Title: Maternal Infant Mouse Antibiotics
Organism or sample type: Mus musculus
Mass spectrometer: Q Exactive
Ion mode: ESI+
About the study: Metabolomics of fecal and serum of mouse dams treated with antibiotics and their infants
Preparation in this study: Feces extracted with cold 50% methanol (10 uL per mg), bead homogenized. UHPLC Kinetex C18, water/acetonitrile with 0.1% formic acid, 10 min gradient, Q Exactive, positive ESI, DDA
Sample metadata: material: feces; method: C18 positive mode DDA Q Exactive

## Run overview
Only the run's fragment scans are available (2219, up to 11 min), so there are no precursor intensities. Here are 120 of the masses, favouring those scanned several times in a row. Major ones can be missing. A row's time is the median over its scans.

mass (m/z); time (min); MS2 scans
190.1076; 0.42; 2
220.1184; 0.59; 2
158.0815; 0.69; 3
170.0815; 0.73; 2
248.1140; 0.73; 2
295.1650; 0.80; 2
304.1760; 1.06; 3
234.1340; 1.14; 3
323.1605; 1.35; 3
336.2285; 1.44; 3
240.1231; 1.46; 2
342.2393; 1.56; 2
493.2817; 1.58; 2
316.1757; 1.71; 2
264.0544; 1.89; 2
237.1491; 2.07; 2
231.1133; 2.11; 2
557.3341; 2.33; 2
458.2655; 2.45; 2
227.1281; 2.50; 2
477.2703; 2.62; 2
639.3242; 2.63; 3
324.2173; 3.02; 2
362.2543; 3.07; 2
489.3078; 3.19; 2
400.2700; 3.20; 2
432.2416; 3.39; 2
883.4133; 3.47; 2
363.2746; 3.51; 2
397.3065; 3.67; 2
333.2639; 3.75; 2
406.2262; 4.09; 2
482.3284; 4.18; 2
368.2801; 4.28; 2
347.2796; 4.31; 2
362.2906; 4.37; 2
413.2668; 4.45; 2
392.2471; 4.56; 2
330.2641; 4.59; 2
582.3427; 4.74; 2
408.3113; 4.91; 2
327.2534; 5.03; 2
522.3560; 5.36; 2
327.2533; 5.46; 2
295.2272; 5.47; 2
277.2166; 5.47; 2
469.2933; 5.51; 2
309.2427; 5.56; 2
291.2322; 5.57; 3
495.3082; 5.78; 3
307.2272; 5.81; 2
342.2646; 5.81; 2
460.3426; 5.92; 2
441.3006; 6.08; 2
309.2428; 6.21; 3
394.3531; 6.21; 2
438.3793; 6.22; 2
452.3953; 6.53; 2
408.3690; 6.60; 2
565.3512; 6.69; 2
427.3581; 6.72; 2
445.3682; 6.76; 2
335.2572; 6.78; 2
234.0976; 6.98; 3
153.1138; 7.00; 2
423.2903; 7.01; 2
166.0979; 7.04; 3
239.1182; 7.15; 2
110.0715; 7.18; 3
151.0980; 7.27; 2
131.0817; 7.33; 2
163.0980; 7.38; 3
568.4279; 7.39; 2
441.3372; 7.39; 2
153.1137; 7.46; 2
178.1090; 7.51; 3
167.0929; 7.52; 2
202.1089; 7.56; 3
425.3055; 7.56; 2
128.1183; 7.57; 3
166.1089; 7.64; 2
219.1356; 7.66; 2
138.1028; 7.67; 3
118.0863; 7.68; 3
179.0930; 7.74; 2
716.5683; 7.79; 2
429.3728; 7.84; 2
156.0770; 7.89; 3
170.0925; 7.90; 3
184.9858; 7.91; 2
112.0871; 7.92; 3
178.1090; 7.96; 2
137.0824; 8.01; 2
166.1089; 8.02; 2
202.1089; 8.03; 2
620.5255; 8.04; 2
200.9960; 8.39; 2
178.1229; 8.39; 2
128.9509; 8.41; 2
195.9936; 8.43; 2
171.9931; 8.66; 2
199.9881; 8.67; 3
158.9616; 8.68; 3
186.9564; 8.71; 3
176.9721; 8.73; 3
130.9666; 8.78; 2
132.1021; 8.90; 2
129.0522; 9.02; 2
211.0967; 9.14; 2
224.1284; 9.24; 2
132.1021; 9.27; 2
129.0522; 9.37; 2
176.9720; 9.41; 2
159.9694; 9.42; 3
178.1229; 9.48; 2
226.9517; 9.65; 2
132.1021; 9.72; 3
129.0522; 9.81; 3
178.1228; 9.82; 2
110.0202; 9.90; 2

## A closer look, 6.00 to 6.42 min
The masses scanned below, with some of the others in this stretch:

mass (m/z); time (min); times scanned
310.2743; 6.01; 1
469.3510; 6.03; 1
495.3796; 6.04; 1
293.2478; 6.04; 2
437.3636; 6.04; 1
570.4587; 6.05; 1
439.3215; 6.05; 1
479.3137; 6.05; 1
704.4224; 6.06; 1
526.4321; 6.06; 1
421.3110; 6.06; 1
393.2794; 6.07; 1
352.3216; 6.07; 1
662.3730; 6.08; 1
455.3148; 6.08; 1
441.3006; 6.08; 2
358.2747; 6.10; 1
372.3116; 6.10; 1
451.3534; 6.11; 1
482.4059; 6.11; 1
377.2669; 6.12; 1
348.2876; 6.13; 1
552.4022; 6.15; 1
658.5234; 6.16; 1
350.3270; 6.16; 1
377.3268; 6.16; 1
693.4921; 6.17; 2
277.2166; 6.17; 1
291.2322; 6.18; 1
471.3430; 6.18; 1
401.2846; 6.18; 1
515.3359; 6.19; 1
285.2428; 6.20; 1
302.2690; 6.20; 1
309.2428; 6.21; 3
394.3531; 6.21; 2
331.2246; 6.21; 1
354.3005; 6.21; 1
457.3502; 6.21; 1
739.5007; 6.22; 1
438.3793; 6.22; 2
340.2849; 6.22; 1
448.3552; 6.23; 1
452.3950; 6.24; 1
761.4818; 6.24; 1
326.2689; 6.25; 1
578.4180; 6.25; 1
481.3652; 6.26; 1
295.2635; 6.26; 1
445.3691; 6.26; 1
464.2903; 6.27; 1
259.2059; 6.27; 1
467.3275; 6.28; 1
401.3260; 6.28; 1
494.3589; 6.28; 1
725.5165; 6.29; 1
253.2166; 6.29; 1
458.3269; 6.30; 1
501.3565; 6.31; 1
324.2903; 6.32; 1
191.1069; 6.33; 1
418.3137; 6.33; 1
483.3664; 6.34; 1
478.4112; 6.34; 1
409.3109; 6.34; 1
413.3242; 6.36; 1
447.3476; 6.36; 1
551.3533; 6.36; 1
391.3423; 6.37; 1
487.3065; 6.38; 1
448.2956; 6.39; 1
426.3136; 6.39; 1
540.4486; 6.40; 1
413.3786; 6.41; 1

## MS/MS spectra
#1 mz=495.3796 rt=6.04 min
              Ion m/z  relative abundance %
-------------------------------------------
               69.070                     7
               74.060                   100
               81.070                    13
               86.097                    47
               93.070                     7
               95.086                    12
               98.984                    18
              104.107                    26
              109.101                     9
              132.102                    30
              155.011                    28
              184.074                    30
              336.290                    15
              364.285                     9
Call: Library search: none. No confident formula. Fragments with one fitting formula: 132.102 C6H14NO2+, 109.101 C8H13+, 104.107 C5H14NO+, 95.086 C7H11+, 93.070 C7H9+, 86.097 C5H12N+, 81.070 C6H9+, 74.060 C3H8NO+, 69.070 C5H9+.

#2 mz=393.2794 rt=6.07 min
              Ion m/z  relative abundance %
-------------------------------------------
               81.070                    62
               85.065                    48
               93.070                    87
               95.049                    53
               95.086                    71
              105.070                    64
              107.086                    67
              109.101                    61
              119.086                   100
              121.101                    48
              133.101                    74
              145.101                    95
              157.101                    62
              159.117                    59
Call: Likely formula C27H36O2 ([M+H]+, ion C27H37O2+). Likely class: Prenol lipids.
Chance of each structure for C27H36O2 [M+H]+: 3-hydroxy-10'-apo-alpha-carotenal, CC(C=CC=O)=CC=CC=C(C)C=CC=C(C)C=CC1C(C)=CC(O)CC1(C)C: 37%; not listed: 63%
Peaks: 159.117 C12H15+; 157.101 C12H13+; 145.101 C11H13+; 133.101 C10H13+; 119.086 C9H11+; 109.101 C8H13+; 107.086 C8H11+; 105.070 C8H9+; 95.086 C7H11+; 95.049 C6H7O+; 93.070 C7H9+; 85.065 C5H9O+; 81.070 C6H9+

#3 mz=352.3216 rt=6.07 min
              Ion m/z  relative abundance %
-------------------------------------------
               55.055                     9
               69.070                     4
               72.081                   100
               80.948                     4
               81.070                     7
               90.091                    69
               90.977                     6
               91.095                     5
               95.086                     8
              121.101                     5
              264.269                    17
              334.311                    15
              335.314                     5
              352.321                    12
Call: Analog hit: FA 18:2 amide of norvaline | [M+H]+ | delta -27.9949 | -CO. Ion C22H42NO2+, neutral C22H41NO2. The formula is firmer than the structure.
Peaks: 352.321 C22H42NO2+ (precursor); 334.311 C22H40NO+ loss of H2O; 95.086 C7H11+; 90.091 C4H12NO+; 81.070 C6H9+; 72.081 C4H10N+; 69.070 C5H9+; 55.055 C4H7+

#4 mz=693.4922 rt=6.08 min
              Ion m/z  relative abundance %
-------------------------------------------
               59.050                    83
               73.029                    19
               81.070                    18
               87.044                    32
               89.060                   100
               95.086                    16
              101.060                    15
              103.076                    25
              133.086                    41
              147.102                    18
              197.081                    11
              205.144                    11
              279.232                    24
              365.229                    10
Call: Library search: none. Candidate ion formulas, none certain: C38H70NaO9+ 0.36. Fragments with one fitting formula: 147.102 C7H15O3+, 133.086 C6H13O3+, 103.076 C5H11O2+, 101.060 C5H9O2+, 95.086 C7H11+, 89.060 C4H9O2+, 87.044 C4H7O2+, 81.070 C6H9+, 73.029 C3H5O2+, 59.050 C3H7O+.

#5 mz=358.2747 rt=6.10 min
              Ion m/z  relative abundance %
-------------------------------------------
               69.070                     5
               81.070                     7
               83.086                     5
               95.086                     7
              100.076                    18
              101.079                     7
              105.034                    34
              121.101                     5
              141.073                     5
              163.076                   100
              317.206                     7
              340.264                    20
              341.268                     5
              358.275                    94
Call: Formula C23H35NO2 ([M+H]+), rings plus double bonds: 7. No structure assigned.
Peaks: 358.275 C23H36NO2+ (precursor); 340.264 C23H34NO+ loss of H2O; 163.076 C10H11O2+; 105.034 C7H5O+; 100.076 C5H10NO+; 95.086 C7H11+; 83.086 C6H11+; 81.070 C6H9+; 69.070 C5H9+

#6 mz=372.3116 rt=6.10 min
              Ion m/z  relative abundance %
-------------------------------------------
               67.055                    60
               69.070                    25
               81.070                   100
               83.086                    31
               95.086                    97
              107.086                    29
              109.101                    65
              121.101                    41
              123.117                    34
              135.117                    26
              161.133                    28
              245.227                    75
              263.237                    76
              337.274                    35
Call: Lipid MG 18:2 (C21H38O4, [M+NH4]+), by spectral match. Double-bond position and branching are not determined.
Peaks: 337.274 C21H37O3+ loss of H2O + NH3; 263.237 C18H31O+; 245.227 C18H29+; 161.133 C12H17+; 135.117 C10H15+; 123.117 C9H15+; 109.101 C8H13+; 107.086 C8H11+; 95.086 C7H11+; 83.086 C6H11+; 81.070 C6H9+

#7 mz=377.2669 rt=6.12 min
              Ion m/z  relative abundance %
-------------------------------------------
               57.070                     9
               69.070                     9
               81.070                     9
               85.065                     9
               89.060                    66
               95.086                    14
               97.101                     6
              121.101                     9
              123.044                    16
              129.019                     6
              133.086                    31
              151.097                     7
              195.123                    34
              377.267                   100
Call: Comes out with scan 6, and together they fit one molecule, C21H38O4, as [M+NH4]+ there and [M+Na]+ here. The ion is then C21H38NaO4+.
Peaks: 377.267 C21H38NaO4+ (precursor); 151.097 C6H15O4+; 129.019 C5H5O4+; 123.044 C7H7O2+; 97.101 C7H13+; 95.086 C7H11+; 85.065 C5H9O+; 81.070 C6H9+; 69.070 C5H9+; 57.070 C4H9+

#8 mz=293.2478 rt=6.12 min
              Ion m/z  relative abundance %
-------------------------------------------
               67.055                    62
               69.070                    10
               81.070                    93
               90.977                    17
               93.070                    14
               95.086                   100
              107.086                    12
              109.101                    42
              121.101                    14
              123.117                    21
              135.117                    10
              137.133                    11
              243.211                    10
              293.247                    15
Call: Tentatively the lipid FA 18:3 methyl ester (C19H32O2, [M+H]+).
Peaks: 293.247 C19H33O2+ (precursor); 243.211 C18H27+; 137.133 C10H17+; 135.117 C10H15+; 123.117 C9H15+; 109.101 C8H13+; 107.086 C8H11+; 95.086 C7H11+; 93.070 C7H9+; 81.070 C6H9+; 69.070 C5H9+; 67.055 C5H7+

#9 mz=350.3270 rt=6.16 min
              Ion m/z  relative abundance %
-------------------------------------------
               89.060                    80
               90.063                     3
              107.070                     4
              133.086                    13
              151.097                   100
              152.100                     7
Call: [M+NH4]+ of C19H40O4; a weak lead is 2-[2-(2-tridecoxyethoxy)ethoxy]ethanol, CCCCCCCCCCCCCOCCOCCOCCO or something close to it. Likely class: Organooxygen compounds.
Peaks: 151.097 C6H15O4+; 107.070 C4H11O3+

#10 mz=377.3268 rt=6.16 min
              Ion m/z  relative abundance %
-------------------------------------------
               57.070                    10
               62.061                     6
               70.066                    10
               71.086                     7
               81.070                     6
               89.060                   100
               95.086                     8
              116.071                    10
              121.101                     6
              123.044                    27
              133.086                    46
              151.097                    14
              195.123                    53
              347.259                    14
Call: [M+H]+ of C21H44O5; a weak lead is 2-[2-[2-(2-tridecoxyethoxy)ethoxy]ethoxy]ethanol, CCCCCCCCCCCCCOCCOCCOCCOCCO or something close to it. Likely class: Organooxygen compounds.
Peaks: 195.123 C8H19O5+; 151.097 C6H15O4+; 95.086 C7H11+; 81.070 C6H9+; 71.086 C5H11+; 57.070 C4H9+

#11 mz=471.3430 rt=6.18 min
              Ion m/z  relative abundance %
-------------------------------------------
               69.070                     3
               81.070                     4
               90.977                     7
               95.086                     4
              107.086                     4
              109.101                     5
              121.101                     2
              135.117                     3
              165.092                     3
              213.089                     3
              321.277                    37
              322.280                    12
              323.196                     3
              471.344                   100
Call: Ion formula probably C25H47N2O6+. This ion alone may not settle the call.

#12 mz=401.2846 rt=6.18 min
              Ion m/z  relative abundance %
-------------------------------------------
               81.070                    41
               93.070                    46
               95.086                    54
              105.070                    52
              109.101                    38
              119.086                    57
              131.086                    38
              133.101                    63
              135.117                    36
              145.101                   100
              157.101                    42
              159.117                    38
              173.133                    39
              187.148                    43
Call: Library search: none. Candidate ion formulas, none certain: C29H37O+ 0.88. Under C29H37O+: assigned product ions: 187.148 C14H19+, 173.133 C13H17+, 159.117 C12H15+, 157.101 C12H13+, 145.101 C11H13+, 135.117 C10H15+, 133.101 C10H13+, 131.086 C10H11+, 119.086 C9H11+, 109.101 C8H13+, 105.070 C8H9+, 95.086 C7H11+, 93.070 C7H9+, 81.070 C6H9+.

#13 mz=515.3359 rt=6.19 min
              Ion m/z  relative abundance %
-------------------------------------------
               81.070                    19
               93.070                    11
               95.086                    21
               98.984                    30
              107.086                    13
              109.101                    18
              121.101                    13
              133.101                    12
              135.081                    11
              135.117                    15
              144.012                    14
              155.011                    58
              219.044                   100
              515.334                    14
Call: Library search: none. No confident formula. Fragments with one fitting formula: 135.117 C10H15+, 135.081 C9H11O+, 133.101 C10H13+, 109.101 C8H13+, 107.086 C8H11+, 95.086 C7H11+, 93.070 C7H9+, 81.070 C6H9+.

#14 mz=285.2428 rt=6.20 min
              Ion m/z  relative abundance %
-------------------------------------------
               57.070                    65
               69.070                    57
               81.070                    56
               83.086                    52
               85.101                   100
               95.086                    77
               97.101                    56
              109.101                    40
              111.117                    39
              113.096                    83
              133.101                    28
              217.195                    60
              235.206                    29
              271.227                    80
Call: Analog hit: Methyl 12-hydroxyoctadecanoate | CCCCCCC(O)CCCCCCCCCCC(=O)OC | [M+H]+ | delta -30.0470 | -C2H6. That gives C17H32O3 ([M+H]+). Treat the relationship as a lead only.
Peaks: 235.206 C16H27O+; 217.195 C16H25+; 133.101 C10H13+; 111.117 C8H15+; 109.101 C8H13+; 97.101 C7H13+; 95.086 C7H11+; 85.101 C6H13+; 83.086 C6H11+; 81.070 C6H9+; 69.070 C5H9+; 57.070 C4H9+

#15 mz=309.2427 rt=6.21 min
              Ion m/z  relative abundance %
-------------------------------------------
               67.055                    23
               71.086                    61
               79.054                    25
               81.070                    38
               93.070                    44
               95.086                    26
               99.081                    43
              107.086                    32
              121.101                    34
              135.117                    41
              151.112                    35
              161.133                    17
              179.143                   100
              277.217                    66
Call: Tentatively the lipid FA 18:3;O methyl ester (C19H32O3, [M+H]+).
Peaks: 277.217 C18H29O2+ loss of CH4O; 179.143 C12H19O+; 161.133 C12H17+; 151.112 C10H15O+; 135.117 C10H15+; 107.086 C8H11+; 99.081 C6H11O+; 95.086 C7H11+; 93.070 C7H9+; 81.070 C6H9+; 79.054 C6H7+; 71.086 C5H11+; 67.055 C5H7+

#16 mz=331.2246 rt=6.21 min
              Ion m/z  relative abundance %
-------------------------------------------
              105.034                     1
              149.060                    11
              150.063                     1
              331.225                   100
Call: Elutes with scan 15, and the two masses fit one molecule, C19H32O3, as [M+H]+ there and [M+Na]+ here. That would make the ion C19H32NaO3+.
Peaks: 331.225 C19H32NaO3+ (precursor); 149.060 C9H9O2+; 105.034 C7H5O+

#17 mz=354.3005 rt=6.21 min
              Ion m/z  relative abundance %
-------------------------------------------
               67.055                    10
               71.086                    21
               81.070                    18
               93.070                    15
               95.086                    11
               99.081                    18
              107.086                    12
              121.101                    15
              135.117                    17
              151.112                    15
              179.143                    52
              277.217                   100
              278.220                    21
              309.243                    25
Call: Tentatively the lipid FA 20:3;O methyl ester (C21H36O3, [M+NH4]+).
Peaks: 309.243 C19H33O3+ loss of C2H7N; 277.217 C18H29O2+; 179.143 C12H19O+; 151.112 C10H15O+; 135.117 C10H15+; 107.086 C8H11+; 99.081 C6H11O+; 95.086 C7H11+; 93.070 C7H9+; 81.070 C6H9+; 71.086 C5H11+; 67.055 C5H7+

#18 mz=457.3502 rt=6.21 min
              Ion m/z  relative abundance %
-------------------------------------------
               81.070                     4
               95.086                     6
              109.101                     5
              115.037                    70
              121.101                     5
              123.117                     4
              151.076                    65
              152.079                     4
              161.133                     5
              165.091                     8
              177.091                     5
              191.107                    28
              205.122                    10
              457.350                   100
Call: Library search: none. No confident formula. Fragments with one fitting formula: 165.091 C10H13O2+, 161.133 C12H17+, 151.076 C9H11O2+, 123.117 C9H15+, 109.101 C8H13+, 95.086 C7H11+, 81.070 C6H9+.

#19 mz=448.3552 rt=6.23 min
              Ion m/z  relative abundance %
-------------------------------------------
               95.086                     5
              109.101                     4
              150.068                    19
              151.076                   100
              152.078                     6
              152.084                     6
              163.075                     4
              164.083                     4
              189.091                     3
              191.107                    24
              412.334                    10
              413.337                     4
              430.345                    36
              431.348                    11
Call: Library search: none. Candidate ion formulas, none certain: C24H51NO4P+ 0.55; C26H46N3O3+ 0.10. The first would be C24H50NO4P as [M+H]+. Under C24H51NO4P+: assigned product ions: 430.345 C24H49NO3P+, 109.101 C8H13+, 95.086 C7H11+. Precursor loses H2O to 430.345.

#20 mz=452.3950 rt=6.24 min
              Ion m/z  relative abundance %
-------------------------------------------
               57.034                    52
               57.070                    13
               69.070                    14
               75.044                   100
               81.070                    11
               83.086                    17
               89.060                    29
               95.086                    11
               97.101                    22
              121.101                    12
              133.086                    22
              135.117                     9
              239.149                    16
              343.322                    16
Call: Likely formula C24H50O6 ([M+NH4]+, ion C24H54NO6+). Likely class: Organooxygen compounds. A better scan would help confirm this.
Chance of each structure for C24H50O6 [M+NH4]+: CCCCCCCCCCCCCCOCCOCCOCCOCCOCCO: 44%; not listed: 56%
Peaks: 343.322 C21H43O3+; 239.149 C10H23O6+; 135.117 C10H15+; 97.101 C7H13+; 95.086 C7H11+; 83.086 C6H11+; 81.070 C6H9+; 75.044 C3H7O2+; 69.070 C5H9+; 57.070 C4H9+; 57.034 C3H5O+

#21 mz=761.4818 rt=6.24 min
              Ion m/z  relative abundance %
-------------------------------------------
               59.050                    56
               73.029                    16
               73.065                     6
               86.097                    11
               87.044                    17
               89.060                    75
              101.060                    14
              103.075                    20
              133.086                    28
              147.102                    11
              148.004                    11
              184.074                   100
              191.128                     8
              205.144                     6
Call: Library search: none. No confident formula. Fragments with one fitting formula: 147.102 C7H15O3+, 133.086 C6H13O3+, 103.075 C5H11O2+, 101.060 C5H9O2+, 89.060 C4H9O2+, 87.044 C4H7O2+, 86.097 C5H12N+, 73.065 C4H9O+, 73.029 C3H5O2+, 59.050 C3H7O+.

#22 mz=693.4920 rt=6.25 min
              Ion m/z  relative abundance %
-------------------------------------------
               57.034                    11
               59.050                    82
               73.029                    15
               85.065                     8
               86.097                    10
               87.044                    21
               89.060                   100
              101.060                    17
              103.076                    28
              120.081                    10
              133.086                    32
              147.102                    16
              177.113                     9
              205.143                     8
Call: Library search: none. No confident formula. Fragments with one fitting formula: 147.102 C7H15O3+, 133.086 C6H13O3+, 120.081 C8H10N+, 103.076 C5H11O2+, 101.060 C5H9O2+, 89.060 C4H9O2+, 87.044 C4H7O2+, 86.097 C5H12N+, 85.065 C5H9O+, 73.029 C3H5O2+, 59.050 C3H7O+, 57.034 C3H5O+.

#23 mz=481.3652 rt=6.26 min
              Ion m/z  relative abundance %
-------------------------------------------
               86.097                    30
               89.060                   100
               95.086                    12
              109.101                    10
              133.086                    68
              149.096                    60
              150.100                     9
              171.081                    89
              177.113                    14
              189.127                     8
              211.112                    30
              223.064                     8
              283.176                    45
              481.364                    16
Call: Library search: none. No confident formula. Fragments with one fitting formula: 149.096 C10H13O+, 133.086 C6H13O3+, 109.101 C8H13+, 95.086 C7H11+, 89.060 C4H9O2+, 86.097 C5H12N+.

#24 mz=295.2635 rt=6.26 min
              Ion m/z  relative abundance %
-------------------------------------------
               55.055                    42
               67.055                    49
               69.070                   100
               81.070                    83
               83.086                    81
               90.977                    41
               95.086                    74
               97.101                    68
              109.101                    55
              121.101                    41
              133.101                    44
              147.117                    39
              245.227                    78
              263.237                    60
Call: Tentatively the lipid FA 18:1;O methyl ester (C19H36O3, [M+H-H2O]+).
Peaks: 263.237 C18H31O+ loss of CH4O; 245.227 C18H29+; 147.117 C11H15+; 133.101 C10H13+; 109.101 C8H13+; 97.101 C7H13+; 95.086 C7H11+; 83.086 C6H11+; 81.070 C6H9+; 69.070 C5H9+; 67.055 C5H7+; 55.055 C4H7+

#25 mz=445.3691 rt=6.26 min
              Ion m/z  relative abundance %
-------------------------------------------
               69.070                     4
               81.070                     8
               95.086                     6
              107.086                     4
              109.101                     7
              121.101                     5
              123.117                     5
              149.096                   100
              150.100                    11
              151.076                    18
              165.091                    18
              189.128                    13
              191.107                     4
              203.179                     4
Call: Ion formula probably C29H49O3+. Likely class: Prenol lipids.
Peaks: 191.107 C12H15O2+; 189.128 C13H17O+; 165.091 C10H13O2+; 151.076 C9H11O2+; 149.096 C10H13O+; 123.117 C9H15+; 109.101 C8H13+; 95.086 C7H11+; 81.070 C6H9+; 69.070 C5H9+

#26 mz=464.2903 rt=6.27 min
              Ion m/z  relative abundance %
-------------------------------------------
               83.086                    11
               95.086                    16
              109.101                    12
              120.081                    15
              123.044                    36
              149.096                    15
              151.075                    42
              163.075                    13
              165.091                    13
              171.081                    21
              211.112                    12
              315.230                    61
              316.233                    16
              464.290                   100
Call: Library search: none. No confident formula. Fragments with one fitting formula: 165.091 C10H13O2+, 149.096 C10H13O+, 123.044 C7H7O2+, 120.081 C8H10N+, 109.101 C8H13+, 95.086 C7H11+, 83.086 C6H11+.

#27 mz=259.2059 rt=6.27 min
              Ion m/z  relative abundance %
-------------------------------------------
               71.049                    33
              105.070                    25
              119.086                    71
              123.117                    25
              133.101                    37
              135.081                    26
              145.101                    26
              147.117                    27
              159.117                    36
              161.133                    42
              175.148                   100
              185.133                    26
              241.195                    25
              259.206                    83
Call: Ion formula C18H27O+; adduct and structure open. Likely class: Prenol lipids.
Peaks: 259.206 C18H27O+ (precursor); 241.195 C18H25+ loss of H2O; 185.133 C14H17+ loss of C4H10O; 175.148 C13H19+ loss of C5H8O; 161.133 C12H17+ loss of C6H10O; 159.117 C12H15+; 147.117 C11H15+; 145.101 C11H13+; 135.081 C9H11O+; 133.101 C10H13+; 123.117 C9H15+; 119.086 C9H11+; 105.070 C8H9+; 71.049 C4H7O+

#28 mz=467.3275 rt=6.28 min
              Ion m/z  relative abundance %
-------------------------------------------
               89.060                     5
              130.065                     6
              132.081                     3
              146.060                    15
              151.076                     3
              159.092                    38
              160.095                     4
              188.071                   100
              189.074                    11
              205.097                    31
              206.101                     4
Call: Ion formula C29H43N2O3+; adduct and structure open. Likely class: Carboxylic acids and derivatives.
Peaks: 205.097 C11H13N2O2+; 188.071 C11H10NO2+; 159.092 C10H11N2+; 146.060 C9H8NO+; 130.065 C9H8N+

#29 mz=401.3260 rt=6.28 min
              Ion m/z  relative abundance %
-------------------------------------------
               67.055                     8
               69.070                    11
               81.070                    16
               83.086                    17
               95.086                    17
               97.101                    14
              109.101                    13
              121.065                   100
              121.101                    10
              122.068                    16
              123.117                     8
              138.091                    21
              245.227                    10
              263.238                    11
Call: Ion formula probably C26H42NO2+. What was isolated is the M+1 isotope of that ion.

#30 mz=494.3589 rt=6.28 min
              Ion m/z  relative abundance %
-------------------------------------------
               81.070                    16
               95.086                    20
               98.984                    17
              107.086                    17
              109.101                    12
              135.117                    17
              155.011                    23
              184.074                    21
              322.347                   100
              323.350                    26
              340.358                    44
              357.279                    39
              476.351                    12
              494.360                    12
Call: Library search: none. Candidate ion formulas, none certain: C27H48N3O5+ 0.77. The first would be C27H47N3O5 as [M+H]+. Under C27H48N3O5+: assigned product ions: 357.279 C24H37O2+, 322.347 C22H44N+, 135.117 C10H15+, 109.101 C8H13+, 107.086 C8H11+, 95.086 C7H11+, 81.070 C6H9+.

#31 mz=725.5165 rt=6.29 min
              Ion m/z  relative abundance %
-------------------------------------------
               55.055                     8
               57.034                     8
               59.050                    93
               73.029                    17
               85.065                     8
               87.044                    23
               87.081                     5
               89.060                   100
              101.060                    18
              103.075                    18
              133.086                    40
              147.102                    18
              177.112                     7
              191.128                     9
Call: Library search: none. Candidate ion formulas, none certain: C36H73N2O12+ 0.17. Fragments with one fitting formula: 147.102 C7H15O3+, 133.086 C6H13O3+, 103.075 C5H11O2+, 101.060 C5H9O2+, 89.060 C4H9O2+, 87.081 C5H11O+, 87.044 C4H7O2+, 85.065 C5H9O+, 73.029 C3H5O2+, 59.050 C3H7O+, 57.034 C3H5O+, 55.055 C4H7+.

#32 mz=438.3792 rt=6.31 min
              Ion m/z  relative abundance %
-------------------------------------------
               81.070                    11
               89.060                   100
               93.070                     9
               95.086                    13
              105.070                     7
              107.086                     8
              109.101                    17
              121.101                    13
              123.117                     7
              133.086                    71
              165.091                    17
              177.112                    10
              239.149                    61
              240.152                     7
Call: Ion formula probably C23H52NO6+.
Chance of each structure for C23H48O6 [M+NH4]+: 2-[2-[2-[2-(2-tridecoxyethoxy)ethoxy]ethoxy]ethoxy]ethanol, CCCCCCCCCCCCCOCCOCCOCCOCCOCCO: 10%; not listed: 90%
Peaks: 239.149 C10H23O6+; 165.091 C10H13O2+; 123.117 C9H15+; 109.101 C8H13+; 107.086 C8H11+; 105.070 C8H9+; 95.086 C7H11+; 93.070 C7H9+; 81.070 C6H9+

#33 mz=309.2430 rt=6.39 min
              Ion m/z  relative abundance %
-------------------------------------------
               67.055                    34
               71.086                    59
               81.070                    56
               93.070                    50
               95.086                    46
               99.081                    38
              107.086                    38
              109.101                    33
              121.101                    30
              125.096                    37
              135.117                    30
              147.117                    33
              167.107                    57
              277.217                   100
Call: Tentatively the lipid FA 18:3;O methyl ester (C19H32O3, [M+H]+).
Peaks: 277.217 C18H29O2+ loss of CH4O; 167.107 C10H15O2+; 147.117 C11H15+; 135.117 C10H15+; 125.096 C8H13O+; 109.101 C8H13+; 107.086 C8H11+; 99.081 C6H11O+; 95.086 C7H11+; 93.070 C7H9+; 81.070 C6H9+; 71.086 C5H11+; 67.055 C5H7+

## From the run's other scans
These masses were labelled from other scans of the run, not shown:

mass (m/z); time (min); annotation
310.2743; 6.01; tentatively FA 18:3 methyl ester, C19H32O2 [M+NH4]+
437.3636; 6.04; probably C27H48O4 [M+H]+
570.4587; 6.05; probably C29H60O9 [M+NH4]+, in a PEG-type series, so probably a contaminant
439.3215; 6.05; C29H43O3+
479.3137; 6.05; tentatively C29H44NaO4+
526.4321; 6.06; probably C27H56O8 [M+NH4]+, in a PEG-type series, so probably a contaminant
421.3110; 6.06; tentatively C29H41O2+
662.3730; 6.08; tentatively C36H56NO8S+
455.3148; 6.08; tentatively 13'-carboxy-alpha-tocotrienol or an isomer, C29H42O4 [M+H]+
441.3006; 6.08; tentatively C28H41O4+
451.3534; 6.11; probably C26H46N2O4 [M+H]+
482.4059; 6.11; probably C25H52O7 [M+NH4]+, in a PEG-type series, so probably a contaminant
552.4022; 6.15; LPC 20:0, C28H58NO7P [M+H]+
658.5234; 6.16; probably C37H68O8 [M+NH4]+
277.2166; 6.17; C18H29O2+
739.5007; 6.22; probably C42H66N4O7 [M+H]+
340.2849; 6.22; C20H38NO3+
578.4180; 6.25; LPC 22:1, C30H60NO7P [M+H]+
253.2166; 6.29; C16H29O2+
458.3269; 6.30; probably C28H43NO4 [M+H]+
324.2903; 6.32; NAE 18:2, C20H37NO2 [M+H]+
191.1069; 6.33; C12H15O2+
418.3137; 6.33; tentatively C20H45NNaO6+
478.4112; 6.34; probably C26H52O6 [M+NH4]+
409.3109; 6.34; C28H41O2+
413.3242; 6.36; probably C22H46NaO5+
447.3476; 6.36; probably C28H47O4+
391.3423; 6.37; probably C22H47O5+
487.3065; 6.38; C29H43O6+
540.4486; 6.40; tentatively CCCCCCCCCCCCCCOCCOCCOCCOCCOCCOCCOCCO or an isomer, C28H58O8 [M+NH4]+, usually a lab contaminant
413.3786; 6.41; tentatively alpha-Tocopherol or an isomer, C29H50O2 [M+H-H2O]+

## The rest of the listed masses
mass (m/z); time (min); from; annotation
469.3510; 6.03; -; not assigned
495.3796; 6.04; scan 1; not assigned
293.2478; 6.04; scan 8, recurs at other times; tentatively FA 18:3 methyl ester, C19H32O2 [M+H]+ (perhaps background, or a peak's tail)
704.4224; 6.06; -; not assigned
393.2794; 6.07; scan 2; probably C27H36O2 [M+H]+
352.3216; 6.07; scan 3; probably C22H41NO2 [M+H]+
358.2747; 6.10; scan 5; probably C23H35NO2 [M+H]+
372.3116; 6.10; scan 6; putatively MG 18:2, C21H38O4 [M+NH4]+
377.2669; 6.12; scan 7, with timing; probably [M+Na]+ of the molecule that gives 372.3116 (putatively MG 18:2)
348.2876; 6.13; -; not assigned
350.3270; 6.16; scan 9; tentatively 2-[2-(2-tridecoxyethoxy)ethoxy]ethanol or an isomer, C19H40O4 [M+NH4]+, usually a lab contaminant
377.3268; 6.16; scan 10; tentatively 2-[2-[2-(2-tridecoxyethoxy)ethoxy]ethoxy]ethanol or an isomer, C21H44O5 [M+H]+, usually a lab contaminant
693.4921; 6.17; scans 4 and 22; not assigned
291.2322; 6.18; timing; probably [M+H-H2O]+ of the molecule that gives 309.2428 (tentatively FA 18:3;O methyl ester)
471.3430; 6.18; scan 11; tentatively C25H47N2O6+
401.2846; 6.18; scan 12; not assigned
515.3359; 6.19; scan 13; not assigned
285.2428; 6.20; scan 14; probably C17H32O3 [M+H]+
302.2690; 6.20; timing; probably [M+NH4]+ of the molecule that gives 285.2428 (C17H32O3)
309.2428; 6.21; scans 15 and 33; tentatively FA 18:3;O methyl ester, C19H32O3 [M+H]+
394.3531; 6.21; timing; probably [M+NH4]+ of the molecule that gives 377.3268 (C21H44O5), usually a lab contaminant
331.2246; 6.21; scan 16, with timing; probably [M+Na]+ of the molecule that gives 309.2428 (tentatively FA 18:3;O methyl ester)
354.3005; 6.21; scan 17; tentatively FA 20:3;O methyl ester, C21H36O3 [M+NH4]+
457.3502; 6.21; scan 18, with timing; probably [M+Na]+ of the molecule that gives 452.3950 (C24H50O6), in a PEG-type series, so probably a contaminant
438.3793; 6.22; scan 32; tentatively C23H52NO6+, in a PEG-type series, so probably a contaminant
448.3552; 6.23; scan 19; not assigned
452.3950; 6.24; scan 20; probably C24H50O6 [M+NH4]+, in a PEG-type series, so probably a contaminant
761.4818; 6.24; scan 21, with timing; probably [M+Na]+ of the molecule that gives 739.5007 (C42H66N4O7)
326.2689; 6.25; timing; probably [M+NH4]+ of the molecule that gives 309.2428 (tentatively FA 18:3;O methyl ester)
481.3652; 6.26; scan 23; not assigned
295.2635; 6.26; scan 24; tentatively FA 18:1;O methyl ester, C19H36O3 [M+H-H2O]+
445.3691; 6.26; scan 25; tentatively C29H49O3+
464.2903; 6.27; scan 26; not assigned
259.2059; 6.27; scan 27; C18H27O+
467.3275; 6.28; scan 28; C29H43N2O3+
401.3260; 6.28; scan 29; perhaps an isotope peak of C26H42NO2+
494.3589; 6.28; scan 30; not assigned
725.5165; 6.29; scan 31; not assigned
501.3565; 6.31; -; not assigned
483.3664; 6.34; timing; probably [M+Na]+ of the molecule that gives 478.4112 (C26H52O6)
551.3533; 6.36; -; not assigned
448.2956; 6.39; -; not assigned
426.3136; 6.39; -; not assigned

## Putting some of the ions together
- At 6.10 min, 2 masses probably come from one molecule, putatively MG 18:2 (C21H38O4): 372.3116 [M+NH4]+ and 377.2669 [M+Na]+.
- At 6.16 min, 2 masses probably come from one molecule, tentatively 2-[2-[2-(2-tridecoxyethoxy)ethoxy]ethoxy]ethanol or an isomer (C21H44O5), usually a lab contaminant: 377.3268 [M+H]+ and 394.3531 [M+NH4]+.
- At 6.20 min, 2 masses probably come from one molecule, C17H32O3: 285.2428 [M+H]+ and 302.2690 [M+NH4]+.
- At 6.21 min, 4 masses probably come from one molecule, tentatively FA 18:3;O methyl ester (C19H32O3): 309.2428 [M+H]+, 331.2246 [M+Na]+, 326.2689 [M+NH4]+ and 291.2322 [M+H-H2O]+.
- At 6.22 min, 2 masses probably come from one molecule, C42H66N4O7: 739.5007 [M+H]+ and 761.4818 [M+Na]+.
- At 6.24 min, 2 masses probably come from one molecule, C24H50O6, in a PEG-type series, so probably a contaminant: 452.3950 [M+NH4]+ and 457.3502 [M+Na]+.
- At 6.34 min, 2 masses probably come from one molecule, C26H52O6: 478.4112 [M+NH4]+ and 483.3664 [M+Na]+.